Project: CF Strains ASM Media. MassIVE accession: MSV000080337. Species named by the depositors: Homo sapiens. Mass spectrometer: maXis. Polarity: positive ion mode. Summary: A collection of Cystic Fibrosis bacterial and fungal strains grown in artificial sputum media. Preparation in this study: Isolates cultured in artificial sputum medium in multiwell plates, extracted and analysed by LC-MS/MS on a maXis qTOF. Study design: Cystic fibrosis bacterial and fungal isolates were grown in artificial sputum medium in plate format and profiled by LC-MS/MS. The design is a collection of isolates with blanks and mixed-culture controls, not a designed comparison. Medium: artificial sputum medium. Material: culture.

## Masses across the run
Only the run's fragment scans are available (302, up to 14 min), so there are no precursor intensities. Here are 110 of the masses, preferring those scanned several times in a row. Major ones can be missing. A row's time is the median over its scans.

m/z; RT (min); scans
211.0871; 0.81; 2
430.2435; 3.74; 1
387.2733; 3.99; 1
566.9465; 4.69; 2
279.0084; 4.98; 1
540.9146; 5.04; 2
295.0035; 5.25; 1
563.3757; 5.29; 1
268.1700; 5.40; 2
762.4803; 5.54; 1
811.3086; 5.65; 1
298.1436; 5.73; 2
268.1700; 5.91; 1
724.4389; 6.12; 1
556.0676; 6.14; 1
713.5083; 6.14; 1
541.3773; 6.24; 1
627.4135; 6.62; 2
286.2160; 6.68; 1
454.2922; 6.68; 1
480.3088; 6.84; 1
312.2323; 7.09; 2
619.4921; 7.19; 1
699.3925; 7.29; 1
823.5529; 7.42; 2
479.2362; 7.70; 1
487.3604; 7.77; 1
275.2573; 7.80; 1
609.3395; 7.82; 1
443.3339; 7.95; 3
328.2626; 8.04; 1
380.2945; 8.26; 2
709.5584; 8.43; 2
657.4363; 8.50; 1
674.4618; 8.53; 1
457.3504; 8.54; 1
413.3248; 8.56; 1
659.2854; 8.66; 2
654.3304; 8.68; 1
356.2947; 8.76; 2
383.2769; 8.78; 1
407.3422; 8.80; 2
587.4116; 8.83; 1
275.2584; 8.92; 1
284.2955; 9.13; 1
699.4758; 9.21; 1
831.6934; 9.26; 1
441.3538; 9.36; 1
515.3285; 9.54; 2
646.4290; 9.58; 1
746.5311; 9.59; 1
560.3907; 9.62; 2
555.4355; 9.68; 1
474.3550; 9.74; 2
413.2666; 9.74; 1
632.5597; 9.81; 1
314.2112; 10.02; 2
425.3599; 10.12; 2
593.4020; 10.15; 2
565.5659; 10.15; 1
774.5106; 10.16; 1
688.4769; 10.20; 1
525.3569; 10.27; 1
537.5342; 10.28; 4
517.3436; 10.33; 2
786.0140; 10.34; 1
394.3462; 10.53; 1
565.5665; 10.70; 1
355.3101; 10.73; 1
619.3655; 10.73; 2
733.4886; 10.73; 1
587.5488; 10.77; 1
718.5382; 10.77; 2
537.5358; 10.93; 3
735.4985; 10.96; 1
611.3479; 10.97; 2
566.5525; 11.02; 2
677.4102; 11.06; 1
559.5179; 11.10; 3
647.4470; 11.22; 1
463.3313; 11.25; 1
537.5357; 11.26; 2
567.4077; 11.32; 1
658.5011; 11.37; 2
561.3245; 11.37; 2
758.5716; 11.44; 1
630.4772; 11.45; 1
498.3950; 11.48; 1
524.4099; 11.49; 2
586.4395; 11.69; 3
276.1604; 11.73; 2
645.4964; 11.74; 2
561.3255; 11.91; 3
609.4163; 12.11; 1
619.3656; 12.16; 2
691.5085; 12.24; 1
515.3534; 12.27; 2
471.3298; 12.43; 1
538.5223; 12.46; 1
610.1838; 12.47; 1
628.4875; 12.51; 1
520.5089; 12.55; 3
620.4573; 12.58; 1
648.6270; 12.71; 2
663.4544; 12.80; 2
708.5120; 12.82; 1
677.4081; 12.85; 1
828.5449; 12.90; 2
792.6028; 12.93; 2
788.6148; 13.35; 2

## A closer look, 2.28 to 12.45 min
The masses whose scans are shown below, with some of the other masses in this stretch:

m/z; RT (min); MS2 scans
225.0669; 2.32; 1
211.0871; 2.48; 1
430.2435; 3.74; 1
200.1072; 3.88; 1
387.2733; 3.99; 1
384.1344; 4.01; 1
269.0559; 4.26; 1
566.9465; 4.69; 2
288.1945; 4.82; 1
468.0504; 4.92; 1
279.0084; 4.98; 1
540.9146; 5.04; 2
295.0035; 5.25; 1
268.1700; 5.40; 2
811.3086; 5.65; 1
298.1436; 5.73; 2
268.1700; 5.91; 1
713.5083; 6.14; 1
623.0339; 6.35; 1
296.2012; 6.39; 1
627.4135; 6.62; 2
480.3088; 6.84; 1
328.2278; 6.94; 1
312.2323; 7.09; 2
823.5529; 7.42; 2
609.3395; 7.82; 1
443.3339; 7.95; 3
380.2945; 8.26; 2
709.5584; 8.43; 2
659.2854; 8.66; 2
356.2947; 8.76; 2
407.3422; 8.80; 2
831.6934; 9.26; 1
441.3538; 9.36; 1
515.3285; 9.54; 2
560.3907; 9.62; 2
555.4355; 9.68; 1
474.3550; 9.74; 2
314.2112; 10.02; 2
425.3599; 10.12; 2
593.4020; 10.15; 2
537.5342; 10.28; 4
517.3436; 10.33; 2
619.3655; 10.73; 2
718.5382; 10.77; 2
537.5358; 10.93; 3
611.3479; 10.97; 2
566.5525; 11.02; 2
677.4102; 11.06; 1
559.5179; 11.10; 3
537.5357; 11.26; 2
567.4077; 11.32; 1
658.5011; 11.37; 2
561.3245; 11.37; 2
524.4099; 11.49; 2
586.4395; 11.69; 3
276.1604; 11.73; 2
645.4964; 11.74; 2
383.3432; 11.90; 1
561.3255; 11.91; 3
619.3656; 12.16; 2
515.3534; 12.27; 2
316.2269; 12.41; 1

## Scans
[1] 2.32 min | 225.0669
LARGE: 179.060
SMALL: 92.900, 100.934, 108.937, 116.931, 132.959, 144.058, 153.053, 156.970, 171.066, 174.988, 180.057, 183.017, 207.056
[M+H]+ of C13H8N2O2; best candidate, uncertain: phenazine-1-carboxylic acid, O=C(O)c1cccc2nc3ccccc3nc12.
Ranked candidates for C13H8N2O2 [M+H]+:
- phenazine-1-carboxylic acid, O=C(O)c1cccc2nc3ccccc3nc12 0.56
- something else 0.44
Peak formulas, by exact mass:
- 179.060 = C12H7N2+ loss of CH2O2
- 207.056 = C13H7N2O+ loss of H2O

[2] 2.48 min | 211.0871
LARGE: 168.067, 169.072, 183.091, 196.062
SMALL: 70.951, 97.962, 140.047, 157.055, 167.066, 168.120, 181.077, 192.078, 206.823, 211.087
C13H11N2O+; most likely C13H10N2O as [M+H]+. No structure assigned. A better scan would help confirm this.
Ranked candidates:
- Pyocyanin, C[n+]1c2ccccc2nc2c([O-])cccc21 as [M+H]+ 0.12
- 1-Methoxyphenazine, COc1cccc2nc3ccccc3nc12 as [M+H]+ 0.09
- C[n+]1c2ccccc2nc2cc(O)ccc21 as [M]+ 0.06
- something else 0.73
Peak formulas, by exact mass:
- 181.077 = C12H9N2+ loss of CH2O
- 183.091 = C12H11N2+ loss of CO
- 211.087 = C13H11N2O+ (precursor)

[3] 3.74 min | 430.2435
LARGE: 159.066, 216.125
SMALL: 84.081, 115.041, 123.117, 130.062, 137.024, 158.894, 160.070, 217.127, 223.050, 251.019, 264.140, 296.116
Tentative composition C21H36NO8+. A better scan would help confirm this.
Peak formulas, by exact mass:
- 84.081 = C5H10N+
- 123.117 = C9H15+
- 137.024 = C7H5O3+
- 159.066 = C7H11O4+
- 216.125 = C10H18NO4+

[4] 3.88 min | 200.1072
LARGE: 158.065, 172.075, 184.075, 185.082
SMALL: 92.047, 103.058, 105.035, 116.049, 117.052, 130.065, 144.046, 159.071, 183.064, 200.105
Neutral losses: C2H4 to 172.075, C4H8 to 144.046. Candidate ion formulas, none certain: C13H14NO+, score 0.95. If right, neutral C13H13NO, [M+H]+. If C13H14NO+: peaks explained: 184.075 C12H10NO+, 172.075 C11H10NO+, 144.046 C9H6NO+, 130.065 C9H8N+, 116.049 C8H6N+, 105.035 C7H5O+.

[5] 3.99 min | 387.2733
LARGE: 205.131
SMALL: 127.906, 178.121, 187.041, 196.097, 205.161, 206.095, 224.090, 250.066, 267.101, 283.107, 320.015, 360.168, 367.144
Ion formula C20H36N4NaO2+; adduct and structure open. A better scan would help confirm this.
Peak formulas, by exact mass:
- 178.121 = C9H17NNaO+
- 205.131 = C10H18N2NaO+ loss of C10H18N2O

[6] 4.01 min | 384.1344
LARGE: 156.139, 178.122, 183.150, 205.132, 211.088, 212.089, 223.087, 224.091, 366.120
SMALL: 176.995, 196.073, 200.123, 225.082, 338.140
Unassigned.

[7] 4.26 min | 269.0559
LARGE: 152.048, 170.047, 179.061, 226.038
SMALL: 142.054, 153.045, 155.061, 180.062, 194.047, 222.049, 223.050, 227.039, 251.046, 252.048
Likely Phenazine-1,6-dicarboxylic acid, O=C(O)c1cccc2nc3c(C(=O)O)cccc3nc12 (C14H8N2O4, [M+H]+). Class: Diazanaphthalenes.
Ranked candidates for C14H8N2O4 [M+H]+:
- Phenazine-1,6-dicarboxylic acid, O=C(O)c1cccc2nc3c(C(=O)O)cccc3nc12 0.75
- phenazine-1,9-dicarboxylic acid, O=C(O)c1cccc2nc3cccc(C(=O)O)c3nc12 0.05
- something else 0.20
Peak formulas, by exact mass:
- 155.061 = C10H7N2+ loss of C4H2O4
- 179.061 = C12H7N2+ loss of C2H2O4
- 223.050 = C13H7N2O2+ loss of CH2O2

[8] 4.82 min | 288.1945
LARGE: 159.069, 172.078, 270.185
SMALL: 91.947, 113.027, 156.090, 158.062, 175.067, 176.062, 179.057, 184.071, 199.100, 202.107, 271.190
Tentative composition C18H26NO2+. Much of the strong signal is not assigned to this ion.

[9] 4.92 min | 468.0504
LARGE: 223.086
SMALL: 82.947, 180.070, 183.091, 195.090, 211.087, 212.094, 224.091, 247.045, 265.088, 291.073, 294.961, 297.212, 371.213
Tentative composition C23H16Cl2N3O4+. A better scan would help confirm this.
Peak formulas, by exact mass:
- 223.086 = C14H11N2O+

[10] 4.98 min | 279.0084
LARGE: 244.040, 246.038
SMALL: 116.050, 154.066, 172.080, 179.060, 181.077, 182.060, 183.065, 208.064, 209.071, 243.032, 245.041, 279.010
C13H9Cl2N2O+; most likely C13H8Cl2N2O as [M+H]+. No structure assigned.
Peak formulas, by exact mass:
- 116.050 = C8H6N+ loss of C5H3Cl2NO
- 154.066 = C11H8N+ loss of C2HCl2NO
- 179.060 = C12H7N2+ loss of CH2Cl2O
- 181.077 = C12H9N2+ loss of CCl2O
- 182.060 = C12H8NO+ loss of CHCl2N
- 209.071 = C13H9N2O+ loss of Cl2
- 243.032 = C13H8ClN2O+ loss of HCl
- 279.010 = C13H9Cl2N2O+ (precursor)

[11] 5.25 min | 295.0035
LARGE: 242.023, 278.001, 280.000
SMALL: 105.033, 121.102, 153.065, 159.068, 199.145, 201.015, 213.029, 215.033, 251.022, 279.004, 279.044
C13H9Cl2N2O2+; most likely C13H8Cl2N2O2 as [M+H]+. No structure assigned. Much of the strong signal is not assigned to this ion.

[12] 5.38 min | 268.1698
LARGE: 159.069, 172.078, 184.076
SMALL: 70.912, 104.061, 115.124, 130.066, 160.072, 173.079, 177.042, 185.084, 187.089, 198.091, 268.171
C18H22NO+; most likely C18H21NO as [M+H]+. No structure assigned. Class: Quinolines and derivatives.
Ranked candidates for C18H21NO [M+H]+:
- CCCC(C)=C1CC1c1[nH]c2ccccc2c(=O)c1C 0.04
- CCCCC=C1CC1c1[nH]c2ccccc2c(=O)c1C 0.03
- 2-nona-3,6-dienyl-1H-quinolin-4-one, CCC=CCC=CCCc1cc(=O)c2ccccc2[nH]1 0.03
- something else 0.90
Peak formulas, by exact mass:
- 130.066 = C9H8N+ loss of C9H14O
- 184.076 = C12H10NO+ loss of C6H12
- 198.091 = C13H12NO+ loss of C5H10
- 268.171 = C18H22NO+ (precursor)

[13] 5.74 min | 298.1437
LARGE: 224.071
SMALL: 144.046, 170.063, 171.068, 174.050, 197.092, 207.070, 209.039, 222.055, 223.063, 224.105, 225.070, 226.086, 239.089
C18H20NO3+; most likely C18H19NO3 as [M+H]+. No structure assigned.
Peak formulas, by exact mass:
- 144.046 = C9H6NO+ loss of C9H14O2
- 224.071 = C14H10NO2+ loss of C4H10O
- 224.105 = C15H14NO+ loss of C3H6O2
- 226.086 = C14H12NO2+ loss of C4H8O

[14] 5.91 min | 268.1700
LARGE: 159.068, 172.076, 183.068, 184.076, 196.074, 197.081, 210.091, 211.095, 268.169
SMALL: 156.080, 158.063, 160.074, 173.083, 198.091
Candidate ion formulas, none certain: C18H22NO+, score 0.94. If right, neutral C18H21NO, [M+H]+. If C18H22NO+: peaks explained: 210.091 C14H12NO+, 198.091 C13H12NO+, 184.076 C12H10NO+, 172.076 C11H10NO+, 156.080 C11H10N+.

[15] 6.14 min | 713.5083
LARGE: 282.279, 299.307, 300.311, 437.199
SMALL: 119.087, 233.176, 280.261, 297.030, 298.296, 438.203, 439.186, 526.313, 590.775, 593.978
Low-mass fragments fit 119.087 C9H11+.

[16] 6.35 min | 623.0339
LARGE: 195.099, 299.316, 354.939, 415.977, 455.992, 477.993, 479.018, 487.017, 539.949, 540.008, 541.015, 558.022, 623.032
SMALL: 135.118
Low-mass fragments fit 135.118 C10H15+.

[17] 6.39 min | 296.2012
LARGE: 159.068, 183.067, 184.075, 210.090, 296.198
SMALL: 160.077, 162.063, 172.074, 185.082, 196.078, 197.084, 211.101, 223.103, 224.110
Candidate ion formulas, none certain: C20H26NO+, score 0.88. If right, neutral C20H25NO, [M+H]+. If C20H26NO+: peaks explained: 210.090 C14H12NO+, 184.075 C12H10NO+, 172.074 C11H10NO+, 160.077 C10H10NO+.

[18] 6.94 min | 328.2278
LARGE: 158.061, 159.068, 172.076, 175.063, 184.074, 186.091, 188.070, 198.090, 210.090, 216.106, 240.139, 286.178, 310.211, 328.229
Candidate ion formulas, none certain: C21H30NO2+, score 0.76. If right, neutral C21H29NO2, [M+H]+. If C21H30NO2+: fragment formulas: 240.139 C16H18NO+, 198.090 C13H12NO+, 188.070 C11H10NO2+, 186.091 C12H12NO+, 172.076 C11H10NO+, 158.061 C10H8NO+. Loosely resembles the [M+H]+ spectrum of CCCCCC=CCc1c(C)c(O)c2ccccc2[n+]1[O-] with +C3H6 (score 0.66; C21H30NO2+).

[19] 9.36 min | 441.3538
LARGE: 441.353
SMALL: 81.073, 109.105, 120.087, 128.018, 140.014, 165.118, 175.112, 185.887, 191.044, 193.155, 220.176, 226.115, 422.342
Not annotated.

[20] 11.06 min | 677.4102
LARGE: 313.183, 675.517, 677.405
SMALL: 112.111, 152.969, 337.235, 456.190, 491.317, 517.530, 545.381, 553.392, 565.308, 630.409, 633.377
Low-mass fragments fit 112.111 C7H14N+.

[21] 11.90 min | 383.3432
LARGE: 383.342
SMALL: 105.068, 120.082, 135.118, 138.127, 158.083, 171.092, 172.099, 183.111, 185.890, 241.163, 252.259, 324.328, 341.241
Tentative composition C26H43N2+.

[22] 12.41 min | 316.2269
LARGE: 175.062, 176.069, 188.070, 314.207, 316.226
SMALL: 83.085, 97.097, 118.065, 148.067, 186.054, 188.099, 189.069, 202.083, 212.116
C20H30NO2+; most likely C20H29NO2 as [M+H]+. No structure assigned.

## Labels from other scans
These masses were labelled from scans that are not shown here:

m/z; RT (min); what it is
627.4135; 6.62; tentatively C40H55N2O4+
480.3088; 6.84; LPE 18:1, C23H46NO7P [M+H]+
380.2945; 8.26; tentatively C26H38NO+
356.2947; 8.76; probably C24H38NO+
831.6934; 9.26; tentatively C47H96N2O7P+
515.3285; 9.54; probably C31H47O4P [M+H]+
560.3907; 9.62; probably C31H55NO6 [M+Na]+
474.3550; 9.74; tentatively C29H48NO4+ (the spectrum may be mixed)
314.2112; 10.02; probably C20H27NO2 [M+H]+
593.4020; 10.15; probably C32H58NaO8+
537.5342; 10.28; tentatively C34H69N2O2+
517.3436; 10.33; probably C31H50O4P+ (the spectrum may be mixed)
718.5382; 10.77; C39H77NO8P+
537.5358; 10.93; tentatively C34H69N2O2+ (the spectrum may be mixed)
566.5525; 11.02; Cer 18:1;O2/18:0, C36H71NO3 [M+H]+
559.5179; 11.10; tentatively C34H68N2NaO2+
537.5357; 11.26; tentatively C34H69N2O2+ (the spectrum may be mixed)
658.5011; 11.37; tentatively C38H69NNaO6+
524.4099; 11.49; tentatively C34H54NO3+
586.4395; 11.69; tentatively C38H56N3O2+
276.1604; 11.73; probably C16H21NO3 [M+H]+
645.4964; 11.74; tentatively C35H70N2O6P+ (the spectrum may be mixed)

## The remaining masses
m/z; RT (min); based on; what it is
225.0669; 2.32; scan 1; tentatively phenazine-1-carboxylic acid, C13H8N2O2 [M+H]+
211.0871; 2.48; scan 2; probably C13H10N2O [M+H]+
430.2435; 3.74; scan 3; tentatively C21H36NO8+
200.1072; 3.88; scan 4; unknown
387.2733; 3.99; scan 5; probably C20H36N4NaO2+
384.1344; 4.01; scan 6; unknown
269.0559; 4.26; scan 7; likely Phenazine-1,6-dicarboxylic acid, C14H8N2O4 [M+H]+
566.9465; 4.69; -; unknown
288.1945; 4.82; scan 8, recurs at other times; tentatively C18H26NO2+ (the spectrum may be mixed) (perhaps background, or a peak's tail)
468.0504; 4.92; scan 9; tentatively C23H16Cl2N3O4+
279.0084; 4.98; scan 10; probably C13H8Cl2N2O [M+H]+
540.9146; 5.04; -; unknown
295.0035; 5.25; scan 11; probably C13H8Cl2N2O2 [M+H]+ (the spectrum may be mixed)
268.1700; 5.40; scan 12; probably C18H21NO [M+H]+
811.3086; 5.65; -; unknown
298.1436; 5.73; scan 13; probably C18H19NO3 [M+H]+
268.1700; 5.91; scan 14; unknown
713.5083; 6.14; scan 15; unknown
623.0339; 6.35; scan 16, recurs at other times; unknown (perhaps background, or a peak's tail)
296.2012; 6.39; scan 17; unknown
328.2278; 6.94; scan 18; unknown
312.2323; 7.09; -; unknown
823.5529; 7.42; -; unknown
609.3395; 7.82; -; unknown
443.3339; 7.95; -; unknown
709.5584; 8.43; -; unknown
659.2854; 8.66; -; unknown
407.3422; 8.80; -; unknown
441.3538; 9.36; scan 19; unknown
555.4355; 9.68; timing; probably [M+NH4]+ of the molecule that gives 560.3907 (C31H55NO6)
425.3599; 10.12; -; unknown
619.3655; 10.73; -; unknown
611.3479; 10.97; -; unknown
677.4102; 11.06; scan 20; unknown
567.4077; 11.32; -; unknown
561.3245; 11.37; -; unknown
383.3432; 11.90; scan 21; tentatively C26H43N2+
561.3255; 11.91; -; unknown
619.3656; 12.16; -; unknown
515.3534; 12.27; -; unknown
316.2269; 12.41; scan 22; probably C20H29NO2 [M+H]+

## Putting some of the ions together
- At 9.62 min, 2 masses probably come from one molecule, C31H55NO6: 560.3907 [M+Na]+ and 555.4355 [M+NH4]+.